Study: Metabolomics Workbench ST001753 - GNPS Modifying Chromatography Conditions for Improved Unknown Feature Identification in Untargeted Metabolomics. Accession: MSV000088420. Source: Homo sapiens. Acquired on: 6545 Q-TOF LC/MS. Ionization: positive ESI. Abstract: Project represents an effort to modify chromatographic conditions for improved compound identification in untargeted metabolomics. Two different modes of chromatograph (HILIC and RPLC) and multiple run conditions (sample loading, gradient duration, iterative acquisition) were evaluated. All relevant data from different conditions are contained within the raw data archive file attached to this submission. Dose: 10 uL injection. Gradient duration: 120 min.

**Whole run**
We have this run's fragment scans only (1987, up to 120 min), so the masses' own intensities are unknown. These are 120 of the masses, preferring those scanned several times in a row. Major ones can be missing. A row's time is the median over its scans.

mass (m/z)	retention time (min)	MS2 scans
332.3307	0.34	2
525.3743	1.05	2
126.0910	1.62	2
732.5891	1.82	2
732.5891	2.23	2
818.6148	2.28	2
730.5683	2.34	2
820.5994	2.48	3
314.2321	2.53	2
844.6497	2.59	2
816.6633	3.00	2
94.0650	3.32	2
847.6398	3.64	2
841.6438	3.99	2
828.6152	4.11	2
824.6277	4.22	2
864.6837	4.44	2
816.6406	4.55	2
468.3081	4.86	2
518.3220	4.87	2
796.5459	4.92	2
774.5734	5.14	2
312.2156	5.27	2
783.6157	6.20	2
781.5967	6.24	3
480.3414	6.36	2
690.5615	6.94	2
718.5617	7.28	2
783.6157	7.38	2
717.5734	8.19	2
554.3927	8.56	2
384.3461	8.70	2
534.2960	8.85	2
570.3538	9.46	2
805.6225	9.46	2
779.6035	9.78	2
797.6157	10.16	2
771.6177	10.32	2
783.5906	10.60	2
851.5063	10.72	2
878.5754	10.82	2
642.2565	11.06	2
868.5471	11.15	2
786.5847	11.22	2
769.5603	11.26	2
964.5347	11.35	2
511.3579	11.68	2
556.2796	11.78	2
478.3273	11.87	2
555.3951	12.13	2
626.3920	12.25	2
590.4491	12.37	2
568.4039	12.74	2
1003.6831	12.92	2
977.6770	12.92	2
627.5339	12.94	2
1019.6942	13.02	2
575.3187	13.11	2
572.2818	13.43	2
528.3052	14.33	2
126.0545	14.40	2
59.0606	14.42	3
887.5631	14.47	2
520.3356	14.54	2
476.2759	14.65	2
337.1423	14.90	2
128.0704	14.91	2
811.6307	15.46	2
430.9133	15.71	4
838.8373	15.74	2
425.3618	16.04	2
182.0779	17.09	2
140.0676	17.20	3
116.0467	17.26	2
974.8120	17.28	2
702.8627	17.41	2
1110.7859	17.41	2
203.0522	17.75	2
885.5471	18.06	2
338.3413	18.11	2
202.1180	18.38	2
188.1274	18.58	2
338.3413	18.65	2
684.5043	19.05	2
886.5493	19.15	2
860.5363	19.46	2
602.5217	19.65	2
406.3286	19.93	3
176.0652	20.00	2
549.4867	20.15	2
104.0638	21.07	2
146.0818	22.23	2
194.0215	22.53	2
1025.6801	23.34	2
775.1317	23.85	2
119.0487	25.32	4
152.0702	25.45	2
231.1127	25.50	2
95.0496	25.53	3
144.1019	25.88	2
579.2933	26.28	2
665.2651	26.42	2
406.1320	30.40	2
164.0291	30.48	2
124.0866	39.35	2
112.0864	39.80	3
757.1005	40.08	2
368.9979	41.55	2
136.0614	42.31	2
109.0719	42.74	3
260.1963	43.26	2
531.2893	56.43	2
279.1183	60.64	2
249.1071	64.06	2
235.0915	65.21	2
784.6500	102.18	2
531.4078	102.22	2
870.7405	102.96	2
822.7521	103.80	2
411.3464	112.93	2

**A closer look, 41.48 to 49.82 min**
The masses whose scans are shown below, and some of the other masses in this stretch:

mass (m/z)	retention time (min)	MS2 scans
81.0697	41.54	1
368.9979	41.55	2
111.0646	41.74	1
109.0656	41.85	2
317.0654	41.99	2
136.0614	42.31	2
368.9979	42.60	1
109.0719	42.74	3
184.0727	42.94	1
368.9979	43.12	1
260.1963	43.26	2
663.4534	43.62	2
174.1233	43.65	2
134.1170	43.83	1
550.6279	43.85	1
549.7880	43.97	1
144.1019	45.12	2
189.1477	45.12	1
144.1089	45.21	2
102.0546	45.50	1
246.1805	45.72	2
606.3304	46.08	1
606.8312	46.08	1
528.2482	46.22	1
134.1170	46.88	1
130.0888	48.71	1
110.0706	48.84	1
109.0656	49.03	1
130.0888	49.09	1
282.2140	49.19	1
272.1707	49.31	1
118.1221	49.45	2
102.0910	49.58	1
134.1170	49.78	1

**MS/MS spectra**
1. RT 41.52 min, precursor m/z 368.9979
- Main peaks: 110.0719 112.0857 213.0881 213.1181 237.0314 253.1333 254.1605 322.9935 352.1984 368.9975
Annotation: Precursor loses CH2O2 to 322.9935. No formula scored well. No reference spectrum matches.

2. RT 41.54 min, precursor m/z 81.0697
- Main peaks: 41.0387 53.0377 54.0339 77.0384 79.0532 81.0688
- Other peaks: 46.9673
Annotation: Best ion formula, uncertain: C6H9+.
Peak assignments: 41.0387 C3H5+ (loss of C3H4) | 53.0377 C4H5+ (loss of C2H4) | 81.0688 C6H9+ precursor

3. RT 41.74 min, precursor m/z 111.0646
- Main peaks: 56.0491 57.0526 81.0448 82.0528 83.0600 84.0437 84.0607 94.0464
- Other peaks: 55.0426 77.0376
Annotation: By mass alone: 83.0600 C4H7N2+, 81.0448 C4H5N2+, 56.0491 C3H6N+. No formula scored well. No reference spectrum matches.

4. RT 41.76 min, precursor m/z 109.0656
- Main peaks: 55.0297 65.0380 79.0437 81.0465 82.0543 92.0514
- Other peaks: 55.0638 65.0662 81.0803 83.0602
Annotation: Precursor loses HCN to 82.0543. By mass alone: 65.0380 C5H5+, 55.0297 C2H3N2+. No formula scored well. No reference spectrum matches.

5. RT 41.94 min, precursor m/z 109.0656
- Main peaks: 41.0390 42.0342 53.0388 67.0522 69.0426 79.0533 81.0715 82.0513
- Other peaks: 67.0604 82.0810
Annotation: Precursor loses CO to 81.0715. By mass alone: 53.0388 C4H5+, 42.0342 C2H4N+, 41.0390 C3H5+. No formula scored well. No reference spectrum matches.

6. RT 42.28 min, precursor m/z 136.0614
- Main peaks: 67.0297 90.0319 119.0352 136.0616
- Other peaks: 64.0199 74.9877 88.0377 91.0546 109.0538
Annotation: The ion is C5H6N5+. Likely class: Imidazopyrimidines.
Peak assignments: 67.0297 C3H3N2+ (loss of C2H3N3) | 119.0352 C5H3N4+ (loss of NH3) | 136.0616 C5H6N5+ precursor

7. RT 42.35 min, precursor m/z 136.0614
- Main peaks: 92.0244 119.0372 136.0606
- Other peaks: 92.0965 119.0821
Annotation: The ion is C5H6N5+.

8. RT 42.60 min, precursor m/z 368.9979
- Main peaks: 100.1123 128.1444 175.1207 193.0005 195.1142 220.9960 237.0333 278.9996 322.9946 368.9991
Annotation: Precursor loses CH2O2 to 322.9946. By mass alone: 128.1444 C8H18N+, 100.1123 C6H14N+. No formula scored well. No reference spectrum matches.

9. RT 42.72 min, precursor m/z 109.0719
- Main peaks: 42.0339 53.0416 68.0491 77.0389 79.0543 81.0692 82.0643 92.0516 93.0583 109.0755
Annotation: By mass alone: 42.0339 C2H4N+. No formula scored well. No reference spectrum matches.

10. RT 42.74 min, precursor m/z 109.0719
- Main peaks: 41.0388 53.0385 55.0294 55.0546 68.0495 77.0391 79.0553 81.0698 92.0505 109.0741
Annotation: By mass alone: 41.0388 C3H5+. No formula scored well. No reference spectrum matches.

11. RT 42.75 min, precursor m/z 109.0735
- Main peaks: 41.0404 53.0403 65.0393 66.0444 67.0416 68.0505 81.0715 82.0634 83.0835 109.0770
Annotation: Precursor loses HCN to 82.0634. No formula scored well. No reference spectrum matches.

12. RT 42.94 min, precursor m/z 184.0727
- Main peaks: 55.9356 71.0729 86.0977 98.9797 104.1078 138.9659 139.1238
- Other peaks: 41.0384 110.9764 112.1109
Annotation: The ion is C5H15NO4P+.

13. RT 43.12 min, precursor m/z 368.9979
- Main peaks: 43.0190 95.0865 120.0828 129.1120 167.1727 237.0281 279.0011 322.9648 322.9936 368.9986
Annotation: Precursor loses CH2O2 to 322.9936. By mass alone: 95.0865 C7H11+. No formula scored well. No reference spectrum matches.

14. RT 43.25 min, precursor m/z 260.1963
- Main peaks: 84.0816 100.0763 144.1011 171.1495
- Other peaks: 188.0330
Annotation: Likely formula C12H25N3O3 ([M+H]+, ion C12H26N3O3+).
Possible structures for C12H25N3O3 [M+H]+ (probability): CC(=O)NCCCNCCCCNCCC(=O)O (in silico), p=0.22 | not listed, p=0.78
Peak assignments: 84.0816 C5H10N+ | 100.0763 C5H10NO+ | 144.1011 C7H14NO2+ | 171.1495 C9H19N2O+ (loss of C3H7NO2)

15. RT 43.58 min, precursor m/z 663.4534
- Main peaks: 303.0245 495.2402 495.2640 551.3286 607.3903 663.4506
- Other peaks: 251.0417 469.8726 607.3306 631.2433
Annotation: Tentatively Tris(2,4-di-tert-butylphenyl)phosphate, CC(C)(C)c1ccc(OP(=O)(Oc2ccc(C(C)(C)C)cc2C(C)(C)C)Oc2ccc(C(C)(C)C)cc2C(C)(C)C)c(C(C)(C)C)c1 or a related isomer (C42H63O4P, [M+H]+). Likely class: Organic phosphoric acids and derivatives. A better scan would help confirm this.
Possible structures for C42H63O4P [M+H]+ (probability): Tris(2,4-di-tert-butylphenyl)phosphate, CC(C)(C)c1ccc(OP(=O)(Oc2ccc(C(C)(C)C)cc2C(C)(C)C)Oc2ccc(C(C)(C)C)cc2C(C)(C)C)c(C(C)(C)C)c1, p=0.39 | CC(C)(C)c1cc(OP(=O)(Oc2ccc(C(C)(C)C)cc2C(C)(C)C)Oc2ccc(C(C)(C)C)cc2C(C)(C)C)cc(C(C)(C)C)c1, p=0.03 | not listed, p=0.58
Peak assignments: 495.2640 C30H40O4P+ | 551.3286 C34H48O4P+ | 607.3903 C38H56O4P+ (loss of C4H8) | 663.4506 C42H64O4P+ precursor

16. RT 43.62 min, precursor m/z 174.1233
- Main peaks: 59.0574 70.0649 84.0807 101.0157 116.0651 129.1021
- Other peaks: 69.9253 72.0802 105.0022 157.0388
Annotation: Likely formula C7H15N3O2 ([M+H]+, ion C7H16N3O2+). Likely class: Carboxylic acids and derivatives.
Peak assignments: 70.0649 C4H8N+ | 84.0807 C5H10N+ (loss of C2H6N2O2) | 129.1021 C6H13N2O+ (loss of CH3NO)

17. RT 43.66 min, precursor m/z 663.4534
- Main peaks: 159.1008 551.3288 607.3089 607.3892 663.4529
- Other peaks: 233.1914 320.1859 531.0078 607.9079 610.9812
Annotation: Tentatively Tris(2,4-di-tert-butylphenyl)phosphate, CC(C)(C)c1ccc(OP(=O)(Oc2ccc(C(C)(C)C)cc2C(C)(C)C)Oc2ccc(C(C)(C)C)cc2C(C)(C)C)c(C(C)(C)C)c1 or a related isomer (C42H63O4P, [M+H]+).
Possible structures for C42H63O4P [M+H]+ (probability): Tris(2,4-di-tert-butylphenyl)phosphate, CC(C)(C)c1ccc(OP(=O)(Oc2ccc(C(C)(C)C)cc2C(C)(C)C)Oc2ccc(C(C)(C)C)cc2C(C)(C)C)c(C(C)(C)C)c1, p=0.43 | CC(C)(C)c1cc(OP(=O)(Oc2ccc(C(C)(C)C)cc2C(C)(C)C)Oc2ccc(C(C)(C)C)cc2C(C)(C)C)cc(C(C)(C)C)c1, p=0.03 | not listed, p=0.54
Peak assignments: 233.1914 C16H25O+ | 551.3288 C34H48O4P+ | 607.3892 C38H56O4P+ (loss of C4H8) | 663.4529 C42H64O4P+ precursor

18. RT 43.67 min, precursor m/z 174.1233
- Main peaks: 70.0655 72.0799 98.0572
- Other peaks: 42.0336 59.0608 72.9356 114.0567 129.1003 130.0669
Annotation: Likely formula C7H15N3O2 ([M+H]+, ion C7H16N3O2+). Likely class: Carboxylic acids and derivatives.
Peak assignments: 42.0336 C2H4N+ | 59.0608 C2H7N2+ | 70.0655 C4H8N+ | 72.0799 C4H10N+

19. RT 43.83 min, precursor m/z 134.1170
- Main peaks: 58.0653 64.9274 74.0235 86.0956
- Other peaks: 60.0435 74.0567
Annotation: Likely formula C6H15NO2 ([M+H]+, ion C6H16NO2+).
Peak assignments: 58.0653 C3H8N+ (loss of C3H8O2) | 60.0435 C2H6NO+ (loss of C4H10O) | 86.0956 C5H12N+ (loss of CH4O2)

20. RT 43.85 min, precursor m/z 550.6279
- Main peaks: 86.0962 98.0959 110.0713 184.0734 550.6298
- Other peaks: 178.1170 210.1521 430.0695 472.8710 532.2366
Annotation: By mass alone: 98.0959 C6H12N+, 86.0962 C5H12N+. No formula scored well. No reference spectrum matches.

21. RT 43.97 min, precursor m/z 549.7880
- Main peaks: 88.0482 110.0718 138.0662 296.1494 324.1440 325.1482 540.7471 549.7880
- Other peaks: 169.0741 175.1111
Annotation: No formula scored well. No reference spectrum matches.

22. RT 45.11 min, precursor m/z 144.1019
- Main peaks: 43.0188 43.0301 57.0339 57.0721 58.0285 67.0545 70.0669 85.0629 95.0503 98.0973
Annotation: Best ion formula, uncertain: C7H14NO2+. This ion alone may not settle the call.
Peak assignments: 43.0188 C2H3O+ | 57.0339 C3H5O+ (loss of C4H9NO) | 67.0545 C5H7+ (loss of C2H7NO2)

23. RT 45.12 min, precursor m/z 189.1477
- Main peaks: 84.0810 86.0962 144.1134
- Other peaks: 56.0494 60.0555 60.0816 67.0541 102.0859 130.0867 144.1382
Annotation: No formula scored well. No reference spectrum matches.

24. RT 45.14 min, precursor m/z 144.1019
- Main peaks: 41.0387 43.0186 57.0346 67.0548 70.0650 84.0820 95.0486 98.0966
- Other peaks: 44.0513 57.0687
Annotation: The ion is C7H14NO2+. Likely class: Carboxylic acids and derivatives.
Peak assignments: 41.0387 C3H5+ | 43.0186 C2H3O+ | 67.0548 C5H7+ (loss of C2H7NO2) | 70.0650 C4H8N+ (loss of C3H6O2) | 95.0486 C6H7O+ | 98.0966 C6H12N+ (loss of CH2O2)

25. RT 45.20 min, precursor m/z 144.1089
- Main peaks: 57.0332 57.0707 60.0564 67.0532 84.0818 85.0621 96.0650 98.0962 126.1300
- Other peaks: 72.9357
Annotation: No formula scored well. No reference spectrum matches.

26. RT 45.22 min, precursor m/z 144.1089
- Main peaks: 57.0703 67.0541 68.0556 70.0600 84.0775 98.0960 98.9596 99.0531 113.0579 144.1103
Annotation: No formula scored well. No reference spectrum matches.

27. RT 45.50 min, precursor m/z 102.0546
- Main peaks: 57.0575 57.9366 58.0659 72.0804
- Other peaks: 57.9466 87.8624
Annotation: Likely formula C4H7NO2 ([M+H]+, ion C4H8NO2+).
Possible structures for C4H7NO2 [M+H]+ (probability): 3-iminobutanoic acid, CC(=N)CC(=O)O, p=0.12 | 2-methylaziridine-1-carboxylic acid, CC1CN1C(=O)O, p=0.03 | not listed, p=0.85
Peak assignments: 58.0659 C3H8N+ (loss of CO2)

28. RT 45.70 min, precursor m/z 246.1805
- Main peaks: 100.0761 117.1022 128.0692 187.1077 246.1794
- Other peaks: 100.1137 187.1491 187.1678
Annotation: Best ion formula, uncertain: C11H24N3O3+.
Peak assignments: 100.0761 C5H10NO+ | 117.1022 C5H13N2O+ | 187.1077 C8H15N2O3+ (loss of C3H9N) | 246.1794 C11H24N3O3+ precursor

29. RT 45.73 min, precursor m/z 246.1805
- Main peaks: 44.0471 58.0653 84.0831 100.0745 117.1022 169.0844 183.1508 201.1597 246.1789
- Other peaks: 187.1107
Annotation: Precursor loses CH3NO to 201.1597. By mass alone: 117.1022 C5H13N2O+, 58.0653 C3H8N+. No formula scored well. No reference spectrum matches.

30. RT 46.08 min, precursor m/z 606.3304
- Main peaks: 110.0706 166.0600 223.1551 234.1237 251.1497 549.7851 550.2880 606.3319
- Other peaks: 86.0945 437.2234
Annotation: By mass alone: 110.0706 C5H8N3+. Commonly read as 110.0706 (histidine immonium), though other structures fit. No formula scored well. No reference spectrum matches.

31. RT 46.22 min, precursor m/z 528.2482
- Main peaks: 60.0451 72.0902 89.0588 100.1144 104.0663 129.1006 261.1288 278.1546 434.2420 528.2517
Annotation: By mass alone: 89.0588 C4H9O2+, 60.0451 C2H6NO+. Commonly read as 89.0588 (polyethylene glycol unit), though other structures fit. No formula scored well. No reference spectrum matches.

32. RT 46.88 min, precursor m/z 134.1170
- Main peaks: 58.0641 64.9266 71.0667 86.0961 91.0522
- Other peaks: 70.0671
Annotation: Best ion formula, uncertain: C6H16NO2+. The call may need more than this one scan.
Peak assignments: 58.0641 C3H8N+ (loss of C3H8O2) | 86.0961 C5H12N+ (loss of CH4O2)

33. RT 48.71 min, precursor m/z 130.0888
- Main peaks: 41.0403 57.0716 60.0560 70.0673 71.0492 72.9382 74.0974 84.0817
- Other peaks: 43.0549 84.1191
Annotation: Precursor loses C2H4O2 to 70.0673. By mass alone: 84.0817 C5H10N+, 74.0974 C4H12N+. Commonly read as 84.0817 (lysine or pipecolate immonium), though other structures fit. No formula scored well. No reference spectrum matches.

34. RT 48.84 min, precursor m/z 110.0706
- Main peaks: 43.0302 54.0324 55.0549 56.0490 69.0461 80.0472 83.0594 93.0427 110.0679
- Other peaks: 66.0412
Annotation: Precursor loses HCN to 83.0594. By mass alone: 56.0490 C3H6N+, 55.0549 C4H7+. No formula scored well. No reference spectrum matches.

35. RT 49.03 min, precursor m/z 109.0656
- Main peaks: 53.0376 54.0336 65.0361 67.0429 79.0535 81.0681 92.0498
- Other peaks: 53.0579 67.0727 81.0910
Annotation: By mass alone: 79.0535 C6H7+. No formula scored well. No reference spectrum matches.

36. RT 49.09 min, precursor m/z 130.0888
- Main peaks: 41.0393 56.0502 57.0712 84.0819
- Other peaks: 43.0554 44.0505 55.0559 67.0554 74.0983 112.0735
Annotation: By mass alone: 56.0502 C3H6N+, 41.0393 C3H5+. No formula scored well. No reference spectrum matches.

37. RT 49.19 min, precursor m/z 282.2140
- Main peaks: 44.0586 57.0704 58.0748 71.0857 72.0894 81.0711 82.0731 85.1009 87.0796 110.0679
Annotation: By mass alone: 85.1009 C6H13+, 71.0857 C5H11+, 57.0704 C4H9+. No formula scored well. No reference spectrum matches.

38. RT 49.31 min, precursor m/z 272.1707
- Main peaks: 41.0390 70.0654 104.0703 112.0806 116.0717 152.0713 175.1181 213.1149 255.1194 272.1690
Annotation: By mass alone: 70.0654 C4H8N+, 41.0390 C3H5+. Commonly read as 70.0654 (proline immonium), though other structures fit. No formula scored well. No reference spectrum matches.

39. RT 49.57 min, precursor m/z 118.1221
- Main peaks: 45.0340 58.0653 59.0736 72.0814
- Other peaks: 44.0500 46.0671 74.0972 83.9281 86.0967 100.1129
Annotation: [M+H]+ of C6H15NO, probably N,N-Diethylethanolamine, CCN(CC)CCO. Likely class: Organonitrogen compounds.
Possible structures for C6H15NO [M+H]+ (probability): N,N-Diethylethanolamine, CCN(CC)CCO, p=0.80 | not listed, p=0.20
Peak assignments: 44.0500 C2H6N+ (loss of C4H10O) | 45.0340 C2H5O+ (loss of C4H11N) | 58.0653 C3H8N+ (loss of C3H8O) | 72.0814 C4H10N+ (loss of C2H6O)

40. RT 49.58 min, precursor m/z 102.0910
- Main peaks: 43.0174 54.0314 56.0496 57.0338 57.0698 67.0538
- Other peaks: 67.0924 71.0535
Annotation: The ion is C5H12NO+.
Peak assignments: 43.0174 C2H3O+ (loss of C3H9N) | 56.0496 C3H6N+ (loss of C2H6O) | 57.0338 C3H5O+ (loss of C2H7N) | 57.0698 C4H9+ (loss of CH3NO) | 67.0538 C5H7+ (loss of H2O + NH3)

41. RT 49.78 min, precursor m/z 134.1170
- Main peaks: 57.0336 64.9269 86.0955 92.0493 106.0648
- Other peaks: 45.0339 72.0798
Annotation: Likely formula C6H15NO2 ([M+H]+, ion C6H16NO2+).
Peak assignments: 45.0339 C2H5O+ (loss of C4H11NO) | 57.0336 C3H5O+ | 72.0798 C4H10N+ (loss of C2H6O2) | 86.0955 C5H12N+ (loss of CH4O2)

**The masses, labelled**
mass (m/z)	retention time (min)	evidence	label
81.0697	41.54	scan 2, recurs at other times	tentatively C6H9+ (perhaps background, or a peak's tail)
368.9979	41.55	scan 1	not assigned
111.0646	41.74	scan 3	not assigned
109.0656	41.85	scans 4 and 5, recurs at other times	not assigned (perhaps background, or a peak's tail)
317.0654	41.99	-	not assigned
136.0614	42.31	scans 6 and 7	C5H6N5+
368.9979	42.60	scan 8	not assigned
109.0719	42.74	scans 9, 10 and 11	not assigned
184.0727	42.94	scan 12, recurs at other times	probably C5H15NO4P+ (perhaps background, or a peak's tail)
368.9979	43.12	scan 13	not assigned
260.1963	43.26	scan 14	probably C12H25N3O3 [M+H]+
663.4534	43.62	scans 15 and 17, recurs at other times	tentatively Tris(2,4-di-tert-butylphenyl)phosphate or an isomer, C42H63O4P [M+H]+, usually a lab contaminant (perhaps background, or a peak's tail)
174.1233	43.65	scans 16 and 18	probably C7H15N3O2 [M+H]+
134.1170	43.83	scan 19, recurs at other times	probably C6H15NO2 [M+H]+ (perhaps background, or a peak's tail)
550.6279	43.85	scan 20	not assigned
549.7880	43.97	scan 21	not assigned
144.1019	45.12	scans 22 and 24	tentatively C7H14NO2+
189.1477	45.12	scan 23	not assigned
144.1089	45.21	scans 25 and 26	not assigned
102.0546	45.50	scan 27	probably C4H7NO2 [M+H]+
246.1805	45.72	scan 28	tentatively C11H24N3O3+
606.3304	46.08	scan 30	not assigned
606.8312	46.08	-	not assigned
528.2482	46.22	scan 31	not assigned
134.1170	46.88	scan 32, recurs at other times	tentatively C6H16NO2+ (perhaps background, or a peak's tail)
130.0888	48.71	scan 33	not assigned
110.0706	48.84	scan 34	not assigned
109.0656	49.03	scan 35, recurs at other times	not assigned (perhaps background, or a peak's tail)
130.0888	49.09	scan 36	not assigned
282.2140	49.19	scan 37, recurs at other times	not assigned (perhaps background, or a peak's tail)
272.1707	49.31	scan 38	not assigned
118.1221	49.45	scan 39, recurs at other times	likely N,N-Diethylethanolamine, C6H15NO [M+H]+, usually a lab contaminant (perhaps background, or a peak's tail)
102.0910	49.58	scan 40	C5H12NO+
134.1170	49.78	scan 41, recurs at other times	probably C6H15NO2 [M+H]+ (perhaps background, or a peak's tail)